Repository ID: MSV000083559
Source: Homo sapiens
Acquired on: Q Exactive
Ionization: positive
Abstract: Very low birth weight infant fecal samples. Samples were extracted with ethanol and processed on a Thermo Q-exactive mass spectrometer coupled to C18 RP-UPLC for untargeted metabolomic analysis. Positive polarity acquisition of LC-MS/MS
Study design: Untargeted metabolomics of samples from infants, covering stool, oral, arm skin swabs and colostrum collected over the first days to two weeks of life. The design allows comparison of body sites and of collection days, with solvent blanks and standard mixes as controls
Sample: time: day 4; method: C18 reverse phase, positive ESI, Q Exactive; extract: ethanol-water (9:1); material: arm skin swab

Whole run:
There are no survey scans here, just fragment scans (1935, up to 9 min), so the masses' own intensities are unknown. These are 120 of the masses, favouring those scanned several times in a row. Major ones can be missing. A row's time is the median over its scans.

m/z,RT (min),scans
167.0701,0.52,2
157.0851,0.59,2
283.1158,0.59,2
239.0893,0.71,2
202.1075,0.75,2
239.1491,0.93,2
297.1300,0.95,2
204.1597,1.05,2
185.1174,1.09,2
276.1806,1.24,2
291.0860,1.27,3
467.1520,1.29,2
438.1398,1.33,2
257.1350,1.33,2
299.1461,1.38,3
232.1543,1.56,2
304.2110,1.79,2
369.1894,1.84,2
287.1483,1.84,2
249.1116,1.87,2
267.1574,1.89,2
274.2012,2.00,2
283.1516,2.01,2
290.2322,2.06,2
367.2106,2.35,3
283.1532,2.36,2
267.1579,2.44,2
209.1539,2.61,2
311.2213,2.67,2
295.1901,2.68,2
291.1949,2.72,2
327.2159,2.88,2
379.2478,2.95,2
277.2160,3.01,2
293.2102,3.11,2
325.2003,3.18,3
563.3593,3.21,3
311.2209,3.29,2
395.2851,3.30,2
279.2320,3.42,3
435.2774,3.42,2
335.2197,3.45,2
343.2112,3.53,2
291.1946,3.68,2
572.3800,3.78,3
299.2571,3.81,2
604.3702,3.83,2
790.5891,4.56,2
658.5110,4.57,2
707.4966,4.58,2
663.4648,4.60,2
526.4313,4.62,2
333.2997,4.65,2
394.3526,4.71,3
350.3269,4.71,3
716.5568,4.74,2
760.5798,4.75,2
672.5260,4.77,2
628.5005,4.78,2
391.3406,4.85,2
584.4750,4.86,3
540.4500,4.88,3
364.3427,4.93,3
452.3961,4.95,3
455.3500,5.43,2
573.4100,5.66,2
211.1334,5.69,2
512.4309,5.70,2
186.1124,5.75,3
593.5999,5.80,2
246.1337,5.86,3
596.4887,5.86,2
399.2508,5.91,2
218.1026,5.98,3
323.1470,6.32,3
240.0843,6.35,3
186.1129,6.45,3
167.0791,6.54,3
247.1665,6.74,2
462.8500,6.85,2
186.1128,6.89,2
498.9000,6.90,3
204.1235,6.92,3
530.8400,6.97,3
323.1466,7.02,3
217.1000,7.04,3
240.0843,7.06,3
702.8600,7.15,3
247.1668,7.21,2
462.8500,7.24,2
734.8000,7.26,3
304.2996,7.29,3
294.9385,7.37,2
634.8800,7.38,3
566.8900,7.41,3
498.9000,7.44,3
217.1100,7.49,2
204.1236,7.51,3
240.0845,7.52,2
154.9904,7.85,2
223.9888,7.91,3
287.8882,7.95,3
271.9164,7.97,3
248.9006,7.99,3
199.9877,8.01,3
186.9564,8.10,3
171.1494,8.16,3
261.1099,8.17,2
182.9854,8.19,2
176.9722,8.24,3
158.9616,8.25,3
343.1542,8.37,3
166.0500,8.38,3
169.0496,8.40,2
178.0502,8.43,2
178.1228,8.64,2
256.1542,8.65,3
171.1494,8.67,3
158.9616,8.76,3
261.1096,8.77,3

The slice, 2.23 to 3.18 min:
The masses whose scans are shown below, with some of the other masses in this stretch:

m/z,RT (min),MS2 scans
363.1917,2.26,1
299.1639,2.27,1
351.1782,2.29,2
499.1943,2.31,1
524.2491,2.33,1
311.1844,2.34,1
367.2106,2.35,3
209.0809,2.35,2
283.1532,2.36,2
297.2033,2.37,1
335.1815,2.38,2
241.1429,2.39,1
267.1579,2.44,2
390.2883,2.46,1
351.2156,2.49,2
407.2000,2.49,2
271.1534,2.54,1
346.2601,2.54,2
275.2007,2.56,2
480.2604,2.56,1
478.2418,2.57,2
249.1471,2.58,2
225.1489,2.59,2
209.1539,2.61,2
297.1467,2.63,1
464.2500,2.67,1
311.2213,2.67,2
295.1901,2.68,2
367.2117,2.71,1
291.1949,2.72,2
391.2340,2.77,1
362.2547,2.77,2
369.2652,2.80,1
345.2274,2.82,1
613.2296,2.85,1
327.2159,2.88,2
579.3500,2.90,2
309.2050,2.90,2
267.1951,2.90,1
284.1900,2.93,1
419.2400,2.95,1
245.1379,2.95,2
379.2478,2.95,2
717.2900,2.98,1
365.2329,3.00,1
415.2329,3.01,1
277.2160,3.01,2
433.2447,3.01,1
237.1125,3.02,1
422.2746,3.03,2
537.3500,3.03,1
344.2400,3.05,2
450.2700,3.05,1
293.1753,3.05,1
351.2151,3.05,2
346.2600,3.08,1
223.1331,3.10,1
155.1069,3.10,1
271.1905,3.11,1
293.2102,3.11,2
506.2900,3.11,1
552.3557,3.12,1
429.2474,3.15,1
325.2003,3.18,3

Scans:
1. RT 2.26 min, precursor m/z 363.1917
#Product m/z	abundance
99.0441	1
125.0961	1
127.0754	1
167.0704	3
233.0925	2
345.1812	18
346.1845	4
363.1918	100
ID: The ion is C19H27N2O5+.
Assigned peaks:
  363.1918 C19H27N2O5+ precursor
  345.1812 C19H25N2O4+ (loss of H2O)
  233.0925 C12H13N2O3+
  167.0704 C9H11O3+
  127.0754 C7H11O2+
  99.0441 C5H7O2+

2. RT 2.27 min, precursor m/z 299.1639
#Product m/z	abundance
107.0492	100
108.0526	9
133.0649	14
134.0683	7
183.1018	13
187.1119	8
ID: The ion is C19H23O3+.
Assigned peaks:
  187.1119 C13H15O+
  183.1018 C10H15O3+
  133.0649 C9H9O+
  107.0492 C7H7O+

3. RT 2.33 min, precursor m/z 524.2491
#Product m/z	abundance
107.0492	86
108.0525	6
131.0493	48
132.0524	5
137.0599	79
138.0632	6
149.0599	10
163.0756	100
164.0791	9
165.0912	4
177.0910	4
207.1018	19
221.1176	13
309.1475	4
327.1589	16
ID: C26H38NO10+; most likely C26H34O10 as [M+NH4]+. No structure assigned.
Assigned peaks:
  327.1589 C20H23O4+
  221.1176 C13H17O3+
  207.1018 C12H15O3+
  177.0910 C11H13O2+
  165.0912 C10H13O2+
  163.0756 C10H11O2+
  149.0599 C9H9O2+
  137.0599 C8H9O2+
  131.0493 C9H7O+
  107.0492 C7H7O+

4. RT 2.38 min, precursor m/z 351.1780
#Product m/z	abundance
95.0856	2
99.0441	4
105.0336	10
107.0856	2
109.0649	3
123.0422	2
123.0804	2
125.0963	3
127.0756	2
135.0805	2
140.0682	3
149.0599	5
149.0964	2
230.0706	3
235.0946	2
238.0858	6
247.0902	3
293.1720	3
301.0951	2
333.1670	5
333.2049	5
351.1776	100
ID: C17H28NaO6+; most likely C17H28O6 as [M+Na]+. No structure assigned.
Assigned peaks:
  351.1776 C17H28NaO6+ precursor
  333.1670 C17H26NaO5+ (loss of H2O)
  293.1720 C15H26NaO4+ (loss of C2H2O2)
  235.0946 C11H16NaO4+
  149.0964 C10H13O+
  149.0599 C9H9O2+
  135.0805 C9H11O+
  127.0756 C7H11O2+
  123.0422 C5H8NaO2+
  109.0649 C7H9O+
  107.0856 C8H11+
  105.0336 C7H5O+
  99.0441 C5H7O2+
  95.0856 C7H11+

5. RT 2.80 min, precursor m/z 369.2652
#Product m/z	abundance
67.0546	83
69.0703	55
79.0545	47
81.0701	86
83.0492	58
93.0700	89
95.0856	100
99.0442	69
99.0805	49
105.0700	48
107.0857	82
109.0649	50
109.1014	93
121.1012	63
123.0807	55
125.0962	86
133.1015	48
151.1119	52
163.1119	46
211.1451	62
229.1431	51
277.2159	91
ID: Best ion formula, uncertain: C21H37O5+.
Assigned peaks:
  277.2159 C18H29O2+ (loss of C3H8O3)
  229.1431 C12H21O4+
  163.1119 C11H15O+
  151.1119 C10H15O+
  133.1015 C10H13+
  109.1014 C8H13+
  109.0649 C7H9O+
  107.0857 C8H11+
  105.0700 C8H9+
  99.0805 C6H11O+
  99.0442 C5H7O2+
  95.0856 C7H11+
  93.0700 C7H9+
  83.0492 C5H7O+
  81.0701 C6H9+
  79.0545 C6H7+
  69.0703 C5H9+
  67.0546 C5H7+

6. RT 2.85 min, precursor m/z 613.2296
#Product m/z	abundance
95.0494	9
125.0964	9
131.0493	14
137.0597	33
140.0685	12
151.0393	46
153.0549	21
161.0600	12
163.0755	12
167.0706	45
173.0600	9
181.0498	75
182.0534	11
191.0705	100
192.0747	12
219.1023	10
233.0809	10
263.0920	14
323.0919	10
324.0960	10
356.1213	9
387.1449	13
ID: C32H37O12+; most likely C32H36O12 as [M+H]+. No structure assigned. Class: Furanoid lignans.
Assigned peaks:
  387.1449 C21H23O7+
  323.0919 C19H15O5+
  263.0920 C14H15O5+
  233.0809 C13H13O4+
  219.1023 C13H15O3+
  191.0705 C11H11O3+
  181.0498 C9H9O4+
  173.0600 C11H9O2+
  167.0706 C9H11O3+
  163.0755 C10H11O2+
  161.0600 C10H9O2+
  153.0549 C8H9O3+
  151.0393 C8H7O3+
  137.0597 C8H9O2+
  131.0493 C9H7O+
  95.0494 C6H7O+

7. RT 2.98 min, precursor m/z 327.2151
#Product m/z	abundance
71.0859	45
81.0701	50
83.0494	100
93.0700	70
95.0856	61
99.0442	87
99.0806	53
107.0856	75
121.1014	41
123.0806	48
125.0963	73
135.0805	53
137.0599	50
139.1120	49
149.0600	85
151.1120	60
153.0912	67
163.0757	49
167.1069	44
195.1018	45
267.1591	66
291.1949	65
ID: C18H31O5+; most likely C18H30O5 as [M+H]+. No structure assigned.
Assigned peaks:
  291.1949 C18H27O3+ (loss of 2 H2O)
  267.1591 C15H23O4+ (loss of C3H8O)
  195.1018 C11H15O3+
  167.1069 C10H15O2+
  163.0757 C10H11O2+
  153.0912 C9H13O2+
  151.1120 C10H15O+
  149.0600 C9H9O2+
  139.1120 C9H15O+
  137.0599 C8H9O2+
  135.0805 C9H11O+
  107.0856 C8H11+
  99.0806 C6H11O+
  99.0442 C5H7O2+
  95.0856 C7H11+
  93.0700 C7H9+
  83.0494 C5H7O+
  81.0701 C6H9+
  71.0859 C5H11+

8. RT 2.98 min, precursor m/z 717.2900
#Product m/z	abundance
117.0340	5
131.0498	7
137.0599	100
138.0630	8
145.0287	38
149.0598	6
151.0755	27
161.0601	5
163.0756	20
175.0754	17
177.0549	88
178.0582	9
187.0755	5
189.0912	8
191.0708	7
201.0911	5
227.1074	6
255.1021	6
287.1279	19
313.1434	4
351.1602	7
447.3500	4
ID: C40H45O12+; most likely C40H44O12 as [M+H]+. No structure assigned.
Assigned peaks:
  351.1602 C22H23O4+
  313.1434 C19H21O4+
  287.1279 C17H19O4+
  255.1021 C16H15O3+
  227.1074 C15H15O2+
  201.0911 C13H13O2+
  191.0708 C11H11O3+
  189.0912 C12H13O2+
  187.0755 C12H11O2+
  177.0549 C10H9O3+
  175.0754 C11H11O2+
  163.0756 C10H11O2+
  161.0601 C10H9O2+
  151.0755 C9H11O2+
  149.0598 C9H9O2+
  145.0287 C9H5O2+
  137.0599 C8H9O2+
  131.0498 C9H7O+
  117.0340 C8H5O+

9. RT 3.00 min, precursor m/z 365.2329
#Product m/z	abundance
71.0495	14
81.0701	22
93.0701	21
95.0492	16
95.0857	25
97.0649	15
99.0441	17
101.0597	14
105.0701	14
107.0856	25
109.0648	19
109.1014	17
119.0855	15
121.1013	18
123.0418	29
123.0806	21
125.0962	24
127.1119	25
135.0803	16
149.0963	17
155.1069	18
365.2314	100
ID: Best ion formula, uncertain: C21H33O5+.
Ranked candidates for C21H32O5 [M+H]+:
  Pteridic acid A, CCC1C=CC2(OC1C)OC(C(C)C=CC=CC(=O)O)C(C)C(O)C2C: 0.08
  Mycinamicin IV aglycone, CCC1OC(=O)C=CC(C)C(O)C(C)CC(C)C(=O)C=CC=CC1CO: 0.04
  something else: 0.88
Assigned peaks:
  365.2314 C21H33O5+ precursor
  155.1069 C9H15O2+
  149.0963 C10H13O+
  135.0803 C9H11O+
  127.1119 C8H15O+
  119.0855 C9H11+
  109.1014 C8H13+
  109.0648 C7H9O+
  107.0856 C8H11+
  105.0701 C8H9+
  101.0597 C5H9O2+
  99.0441 C5H7O2+
  97.0649 C6H9O+
  95.0857 C7H11+
  95.0492 C6H7O+
  93.0701 C7H9+
  81.0701 C6H9+
  71.0495 C4H7O+

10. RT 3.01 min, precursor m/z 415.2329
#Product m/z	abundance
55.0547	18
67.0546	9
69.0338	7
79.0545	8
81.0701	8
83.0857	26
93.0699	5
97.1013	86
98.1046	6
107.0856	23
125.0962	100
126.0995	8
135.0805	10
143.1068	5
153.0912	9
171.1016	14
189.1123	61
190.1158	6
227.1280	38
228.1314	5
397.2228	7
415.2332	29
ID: The ion is C21H35O8+.
Assigned peaks:
  415.2332 C21H35O8+ precursor
  397.2228 C21H33O7+ (loss of H2O)
  227.1280 C12H19O4+
  189.1123 C9H17O4+
  171.1016 C9H15O3+
  153.0912 C9H13O2+
  143.1068 C8H15O2+
  135.0805 C9H11O+
  107.0856 C8H11+
  97.1013 C7H13+
  93.0699 C7H9+
  83.0857 C6H11+
  81.0701 C6H9+
  79.0545 C6H7+
  69.0338 C4H5O+
  67.0546 C5H7+
  55.0547 C4H7+

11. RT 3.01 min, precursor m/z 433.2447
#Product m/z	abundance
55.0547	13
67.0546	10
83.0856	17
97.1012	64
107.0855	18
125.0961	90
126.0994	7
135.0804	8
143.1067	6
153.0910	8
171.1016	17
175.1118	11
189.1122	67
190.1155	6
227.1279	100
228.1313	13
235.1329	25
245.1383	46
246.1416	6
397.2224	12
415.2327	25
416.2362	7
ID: Best ion formula, uncertain: C21H37O9+.
Assigned peaks:
  415.2327 C21H35O8+ (loss of H2O)
  397.2224 C21H33O7+ (loss of 2 H2O)
  245.1383 C12H21O5+
  235.1329 C14H19O3+
  227.1279 C12H19O4+
  189.1122 C9H17O4+
  175.1118 C12H15O+
  171.1016 C9H15O3+
  153.0910 C9H13O2+
  143.1067 C8H15O2+
  135.0804 C9H11O+
  107.0855 C8H11+
  97.1012 C7H13+
  83.0856 C6H11+
  67.0546 C5H7+
  55.0547 C4H7+

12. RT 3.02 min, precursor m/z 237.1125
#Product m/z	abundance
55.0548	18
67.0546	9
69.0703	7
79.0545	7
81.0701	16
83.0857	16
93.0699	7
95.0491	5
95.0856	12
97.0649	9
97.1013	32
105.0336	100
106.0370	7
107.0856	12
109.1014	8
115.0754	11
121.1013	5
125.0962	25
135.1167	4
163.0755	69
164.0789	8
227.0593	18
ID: C13H17O4+; most likely C13H16O4 as [M+H]+. No structure assigned. Class: Benzene and substituted derivatives.
Ranked candidates for C13H16O4 [M+H]+:
  3-propanoyloxypropyl benzoate, CCC(=O)OCCCOC(=O)c1ccccc1: 0.07
  3-(oxiran-2-ylmethoxy)propyl benzoate, O=C(OCCCOCC1CO1)c1ccccc1: 0.04
  something else: 0.89
Assigned peaks:
  163.0755 C10H11O2+ (loss of C3H6O2)
  135.1167 C10H15+
  115.0754 C6H11O2+
  109.1014 C8H13+
  107.0856 C8H11+
  105.0336 C7H5O+
  97.1013 C7H13+
  97.0649 C6H9O+
  95.0856 C7H11+
  95.0491 C6H7O+
  93.0699 C7H9+
  83.0857 C6H11+
  81.0701 C6H9+
  79.0545 C6H7+
  69.0703 C5H9+
  67.0546 C5H7+
  55.0548 C4H7+

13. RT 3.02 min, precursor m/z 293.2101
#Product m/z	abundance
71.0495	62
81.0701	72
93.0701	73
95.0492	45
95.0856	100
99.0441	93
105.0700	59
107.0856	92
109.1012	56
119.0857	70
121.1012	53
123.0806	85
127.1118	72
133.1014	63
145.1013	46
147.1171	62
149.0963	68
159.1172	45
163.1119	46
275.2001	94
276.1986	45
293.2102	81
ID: The ion is C18H29O3+.
Assigned peaks:
  293.2102 C18H29O3+ precursor
  275.2001 C18H27O2+ (loss of H2O)
  163.1119 C11H15O+
  159.1172 C12H15+
  149.0963 C10H13O+
  147.1171 C11H15+
  145.1013 C11H13+
  133.1014 C10H13+
  127.1118 C8H15O+
  119.0857 C9H11+
  109.1012 C8H13+
  107.0856 C8H11+
  105.0700 C8H9+
  99.0441 C5H7O2+
  95.0856 C7H11+
  95.0492 C6H7O+
  93.0701 C7H9+
  81.0701 C6H9+
  71.0495 C4H7O+

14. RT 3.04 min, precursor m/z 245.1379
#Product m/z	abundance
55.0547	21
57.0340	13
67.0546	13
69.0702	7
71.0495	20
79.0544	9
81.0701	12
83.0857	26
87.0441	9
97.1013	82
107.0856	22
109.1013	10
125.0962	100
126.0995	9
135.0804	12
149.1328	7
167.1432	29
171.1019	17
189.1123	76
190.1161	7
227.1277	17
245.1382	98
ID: The ion is C12H21O5+.
Assigned peaks:
  245.1382 C12H21O5+ precursor
  227.1277 C12H19O4+ (loss of H2O)
  189.1123 C9H17O4+ (loss of C3H4O)
  171.1019 C9H15O3+ (loss of C3H6O2)
  167.1432 C11H19O+ (loss of CH2O4)
  149.1328 C11H17+ (loss of CH4O5)
  135.0804 C9H11O+
  109.1013 C8H13+
  107.0856 C8H11+
  97.1013 C7H13+
  87.0441 C4H7O2+
  83.0857 C6H11+
  81.0701 C6H9+
  79.0544 C6H7+
  71.0495 C4H7O+
  69.0702 C5H9+
  67.0546 C5H7+
  57.0340 C3H5O+
  55.0547 C4H7+

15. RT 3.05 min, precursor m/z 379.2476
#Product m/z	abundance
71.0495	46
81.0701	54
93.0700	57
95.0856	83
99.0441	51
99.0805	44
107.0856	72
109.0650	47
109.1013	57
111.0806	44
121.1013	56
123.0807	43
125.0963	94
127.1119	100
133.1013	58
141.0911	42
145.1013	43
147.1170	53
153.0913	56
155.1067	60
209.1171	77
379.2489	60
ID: The ion is C22H35O5+.
Assigned peaks:
  379.2489 C22H35O5+ precursor
  209.1171 C12H17O3+
  155.1067 C9H15O2+
  153.0913 C9H13O2+
  147.1170 C11H15+
  145.1013 C11H13+
  141.0911 C8H13O2+
  133.1013 C10H13+
  127.1119 C8H15O+
  111.0806 C7H11O+
  109.1013 C8H13+
  109.0650 C7H9O+
  107.0856 C8H11+
  99.0805 C6H11O+
  99.0441 C5H7O2+
  95.0856 C7H11+
  93.0700 C7H9+
  81.0701 C6H9+
  71.0495 C4H7O+

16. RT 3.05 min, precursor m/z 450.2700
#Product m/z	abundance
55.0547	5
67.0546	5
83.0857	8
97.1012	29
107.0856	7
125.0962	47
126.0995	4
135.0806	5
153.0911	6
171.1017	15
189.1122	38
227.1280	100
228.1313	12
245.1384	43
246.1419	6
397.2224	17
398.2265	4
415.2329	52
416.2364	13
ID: Best ion formula, uncertain: C21H40NO9+.
Assigned peaks:
  415.2329 C21H35O8+ (loss of H2O + NH3)
  397.2224 C21H33O7+ (loss of 2 H2O + NH3)
  245.1384 C12H21O5+
  227.1280 C12H19O4+
  189.1122 C9H17O4+
  171.1017 C9H15O3+
  153.0911 C9H13O2+
  135.0806 C9H11O+
  107.0856 C8H11+
  97.1012 C7H13+
  83.0857 C6H11+
  67.0546 C5H7+
  55.0547 C4H7+

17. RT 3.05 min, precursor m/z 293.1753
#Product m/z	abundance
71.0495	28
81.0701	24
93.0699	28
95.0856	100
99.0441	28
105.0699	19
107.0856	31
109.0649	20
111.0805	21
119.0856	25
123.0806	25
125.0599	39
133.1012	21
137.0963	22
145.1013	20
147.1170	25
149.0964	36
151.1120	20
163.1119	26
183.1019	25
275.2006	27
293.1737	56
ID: The ion is C17H25O4+.
Assigned peaks:
  293.1737 C17H25O4+ precursor
  183.1019 C10H15O3+
  163.1119 C11H15O+
  151.1120 C10H15O+
  149.0964 C10H13O+
  147.1170 C11H15+
  145.1013 C11H13+
  137.0963 C9H13O+
  133.1012 C10H13+
  125.0599 C7H9O2+
  119.0856 C9H11+
  111.0805 C7H11O+
  109.0649 C7H9O+
  107.0856 C8H11+
  105.0699 C8H9+
  99.0441 C5H7O2+
  95.0856 C7H11+
  93.0699 C7H9+
  81.0701 C6H9+
  71.0495 C4H7O+

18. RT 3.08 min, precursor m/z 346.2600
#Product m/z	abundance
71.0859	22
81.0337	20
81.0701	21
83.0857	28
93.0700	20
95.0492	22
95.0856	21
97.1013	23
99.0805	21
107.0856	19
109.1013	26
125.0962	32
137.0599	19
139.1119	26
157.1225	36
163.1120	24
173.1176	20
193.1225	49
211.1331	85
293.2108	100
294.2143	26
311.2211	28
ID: C18H36NO5+; most likely C18H32O5 as [M+NH4]+. No structure assigned.
Assigned peaks:
  311.2211 C18H31O4+ (loss of H2O + NH3)
  293.2108 C18H29O3+ (loss of 2 H2O + NH3)
  173.1176 C9H17O3+
  163.1120 C11H15O+
  157.1225 C9H17O2+
  139.1119 C9H15O+
  137.0599 C8H9O2+
  109.1013 C8H13+
  107.0856 C8H11+
  99.0805 C6H11O+
  97.1013 C7H13+
  95.0856 C7H11+
  95.0492 C6H7O+
  93.0700 C7H9+
  83.0857 C6H11+
  81.0701 C6H9+
  81.0337 C5H5O+
  71.0859 C5H11+

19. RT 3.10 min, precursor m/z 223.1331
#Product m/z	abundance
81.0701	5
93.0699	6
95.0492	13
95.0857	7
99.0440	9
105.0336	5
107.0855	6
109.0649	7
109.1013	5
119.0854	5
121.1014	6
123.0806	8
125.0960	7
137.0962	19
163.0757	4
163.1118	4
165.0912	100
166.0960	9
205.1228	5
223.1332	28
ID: C13H19O3+; most likely C13H18O3 as [M+H]+. No structure assigned.
Ranked candidates for C13H18O3 [M+H]+:
  2,5,7,8-tetramethyl-3,4-dihydrochromene-2,6-diol, Cc1c(C)c2c(c(C)c1O)CCC(C)(O)O2: 0.10
  something else: 0.90
Assigned peaks:
  223.1332 C13H19O3+ precursor
  205.1228 C13H17O2+ (loss of H2O)
  165.0912 C10H13O2+ (loss of C3H6O)
  163.1118 C11H15O+ (loss of C2H4O2)
  163.0757 C10H11O2+ (loss of C3H8O)
  137.0962 C9H13O+ (loss of C4H6O2)
  119.0854 C9H11+
  109.1013 C8H13+
  109.0649 C7H9O+
  107.0855 C8H11+
  105.0336 C7H5O+
  99.0440 C5H7O2+
  95.0857 C7H11+
  95.0492 C6H7O+
  93.0699 C7H9+
  81.0701 C6H9+

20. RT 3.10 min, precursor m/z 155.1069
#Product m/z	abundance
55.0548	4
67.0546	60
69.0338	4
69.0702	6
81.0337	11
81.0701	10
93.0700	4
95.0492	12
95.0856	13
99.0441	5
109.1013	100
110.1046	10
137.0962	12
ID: The ion is C9H15O2+.
Assigned peaks:
  137.0962 C9H13O+ (loss of H2O)
  109.1013 C8H13+ (loss of CH2O2)
  99.0441 C5H7O2+ (loss of C4H8)
  95.0856 C7H11+ (loss of C2H4O2)
  95.0492 C6H7O+ (loss of C3H8O)
  93.0700 C7H9+ (loss of C2H6O2)
  81.0701 C6H9+ (loss of C3H6O2)
  81.0337 C5H5O+ (loss of C4H10O)
  69.0702 C5H9+ (loss of C4H6O2)
  69.0338 C4H5O+ (loss of C5H10O)
  67.0546 C5H7+ (loss of C4H8O2)
  55.0548 C4H7+

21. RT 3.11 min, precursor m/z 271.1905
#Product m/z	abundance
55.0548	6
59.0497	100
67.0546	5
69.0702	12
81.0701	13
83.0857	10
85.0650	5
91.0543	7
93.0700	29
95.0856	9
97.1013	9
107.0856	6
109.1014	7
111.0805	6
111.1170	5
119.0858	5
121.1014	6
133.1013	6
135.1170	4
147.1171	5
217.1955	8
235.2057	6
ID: C15H27O4+; most likely C15H26O4 as [M+H]+. No structure assigned.
Assigned peaks:
  147.1171 C11H15+
  135.1170 C10H15+
  133.1013 C10H13+
  119.0858 C9H11+
  111.1170 C8H15+
  111.0805 C7H11O+
  109.1014 C8H13+
  107.0856 C8H11+
  97.1013 C7H13+
  95.0856 C7H11+
  93.0700 C7H9+
  91.0543 C7H7+
  85.0650 C5H9O+
  83.0857 C6H11+
  81.0701 C6H9+
  69.0702 C5H9+
  67.0546 C5H7+
  59.0497 C3H7O+
  55.0548 C4H7+

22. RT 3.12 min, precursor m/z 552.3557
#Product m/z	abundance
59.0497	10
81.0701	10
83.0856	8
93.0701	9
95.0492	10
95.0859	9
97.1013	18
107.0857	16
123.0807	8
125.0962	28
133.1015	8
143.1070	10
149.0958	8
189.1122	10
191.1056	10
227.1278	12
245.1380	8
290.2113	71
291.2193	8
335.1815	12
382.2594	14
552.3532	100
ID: Small ions: 133.1015 C10H13+, 107.0857 C8H11+, 97.1013 C7H13+, 95.0859 C7H11+, 93.0701 C7H9+, 83.0856 C6H11+, 81.0701 C6H9+, 59.0497 C3H7O+. Formula candidates: C30H50NO8+, score 0.25.

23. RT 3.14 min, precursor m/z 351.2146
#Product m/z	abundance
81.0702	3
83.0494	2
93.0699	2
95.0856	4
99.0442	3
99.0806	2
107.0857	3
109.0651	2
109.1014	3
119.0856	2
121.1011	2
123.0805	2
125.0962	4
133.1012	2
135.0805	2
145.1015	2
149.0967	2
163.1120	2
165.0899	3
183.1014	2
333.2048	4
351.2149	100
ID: Elutes with scan 18, and the two masses fit one molecule, C18H32O5, as [M+NH4]+ there and [M+Na]+ here. From this scan alone: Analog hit: FA 18:3;O2 | [M+H-H2O]+ | delta +58.0055 | +C2H2O2. Ion formula C20H31O5+. The scaffold is a hypothesis.
Assigned peaks:
  351.2149 C20H31O5+ precursor
  333.2048 C20H29O4+ (loss of H2O)
  183.1014 C10H15O3+
  163.1120 C11H15O+
  149.0967 C10H13O+
  145.1015 C11H13+
  135.0805 C9H11O+
  133.1012 C10H13+
  119.0856 C9H11+
  109.1014 C8H13+
  109.0651 C7H9O+
  107.0857 C8H11+
  95.0856 C7H11+
  93.0699 C7H9+
  83.0494 C5H7O+
  81.0702 C6H9+

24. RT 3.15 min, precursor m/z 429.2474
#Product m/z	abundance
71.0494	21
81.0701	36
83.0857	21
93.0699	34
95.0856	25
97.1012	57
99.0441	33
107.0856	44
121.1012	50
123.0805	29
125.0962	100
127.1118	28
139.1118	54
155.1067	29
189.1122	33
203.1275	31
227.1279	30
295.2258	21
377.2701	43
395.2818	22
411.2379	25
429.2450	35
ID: The ion is C22H37O8+.
Assigned peaks:
  429.2450 C22H37O8+ precursor
  411.2379 C22H35O7+ (loss of H2O)
  295.2258 C18H31O3+
  227.1279 C12H19O4+
  203.1275 C10H19O4+
  189.1122 C9H17O4+
  155.1067 C9H15O2+
  139.1118 C9H15O+
  127.1118 C8H15O+
  107.0856 C8H11+
  99.0441 C5H7O2+
  97.1012 C7H13+
  95.0856 C7H11+
  93.0699 C7H9+
  83.0857 C6H11+
  81.0701 C6H9+
  71.0494 C4H7O+

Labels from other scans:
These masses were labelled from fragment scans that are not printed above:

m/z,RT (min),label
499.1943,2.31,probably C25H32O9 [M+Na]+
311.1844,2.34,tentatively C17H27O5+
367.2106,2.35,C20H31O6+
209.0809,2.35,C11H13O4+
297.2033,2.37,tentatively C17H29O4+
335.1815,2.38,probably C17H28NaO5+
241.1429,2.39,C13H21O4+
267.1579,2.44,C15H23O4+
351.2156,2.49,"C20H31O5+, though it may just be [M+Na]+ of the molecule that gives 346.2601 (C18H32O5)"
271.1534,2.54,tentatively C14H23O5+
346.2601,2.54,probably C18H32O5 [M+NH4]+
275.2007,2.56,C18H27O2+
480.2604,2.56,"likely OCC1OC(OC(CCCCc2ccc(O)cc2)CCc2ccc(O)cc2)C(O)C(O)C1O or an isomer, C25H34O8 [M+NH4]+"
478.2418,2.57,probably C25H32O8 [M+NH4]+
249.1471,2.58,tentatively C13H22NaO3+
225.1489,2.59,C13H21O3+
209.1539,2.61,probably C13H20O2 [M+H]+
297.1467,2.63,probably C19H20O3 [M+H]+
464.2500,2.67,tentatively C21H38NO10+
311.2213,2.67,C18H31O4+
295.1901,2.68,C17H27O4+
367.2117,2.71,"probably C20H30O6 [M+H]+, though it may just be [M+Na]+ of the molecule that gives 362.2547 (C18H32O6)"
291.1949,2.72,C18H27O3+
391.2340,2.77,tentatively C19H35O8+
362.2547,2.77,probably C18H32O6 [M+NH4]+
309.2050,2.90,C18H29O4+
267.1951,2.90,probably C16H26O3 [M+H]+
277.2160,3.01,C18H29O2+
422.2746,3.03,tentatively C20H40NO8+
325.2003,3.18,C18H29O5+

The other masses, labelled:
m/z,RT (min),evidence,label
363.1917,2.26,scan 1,C19H27N2O5+
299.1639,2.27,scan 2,C19H23O3+
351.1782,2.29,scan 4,probably C17H28O6 [M+Na]+
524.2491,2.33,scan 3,probably C26H34O10 [M+NH4]+
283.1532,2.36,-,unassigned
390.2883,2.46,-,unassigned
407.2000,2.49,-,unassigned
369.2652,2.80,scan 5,tentatively C21H37O5+
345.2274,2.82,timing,probably [M+H]+ of the molecule that gives 362.2547 (C18H32O6)
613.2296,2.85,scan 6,probably C32H36O12 [M+H]+
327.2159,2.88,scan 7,probably C18H30O5 [M+H]+
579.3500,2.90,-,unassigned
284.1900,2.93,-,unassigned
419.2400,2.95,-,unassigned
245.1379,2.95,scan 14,C12H21O5+
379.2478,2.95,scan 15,C22H35O5+
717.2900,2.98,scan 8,probably C40H44O12 [M+H]+
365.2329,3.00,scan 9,tentatively C21H33O5+
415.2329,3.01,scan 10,C21H35O8+
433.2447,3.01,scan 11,tentatively C21H37O9+
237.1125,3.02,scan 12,probably C13H16O4 [M+H]+
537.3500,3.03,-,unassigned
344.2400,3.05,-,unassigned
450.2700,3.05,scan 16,tentatively C21H40NO9+
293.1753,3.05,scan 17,C17H25O4+
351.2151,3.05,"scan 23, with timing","C20H31O5+, though it may just be [M+Na]+ of the molecule that gives 346.2600 (C18H32O5)"
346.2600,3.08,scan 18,probably C18H32O5 [M+NH4]+
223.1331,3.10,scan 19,probably C13H18O3 [M+H]+
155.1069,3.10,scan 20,C9H15O2+
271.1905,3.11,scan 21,probably C15H26O4 [M+H]+
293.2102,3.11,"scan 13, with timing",probably [M+H-2H2O]+ of the molecule that gives 346.2600 (C18H32O5)
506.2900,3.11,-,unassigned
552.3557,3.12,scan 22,unassigned
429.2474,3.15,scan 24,C22H37O8+

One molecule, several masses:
- At 2.77 min, 2 masses probably come from one molecule, C18H32O6: 362.2547 [M+NH4]+ and 345.2274 [M+H]+.
- At 3.08 min, 2 masses probably come from one molecule, C18H32O5: 346.2600 [M+NH4]+ and 293.2102 [M+H-2H2O]+.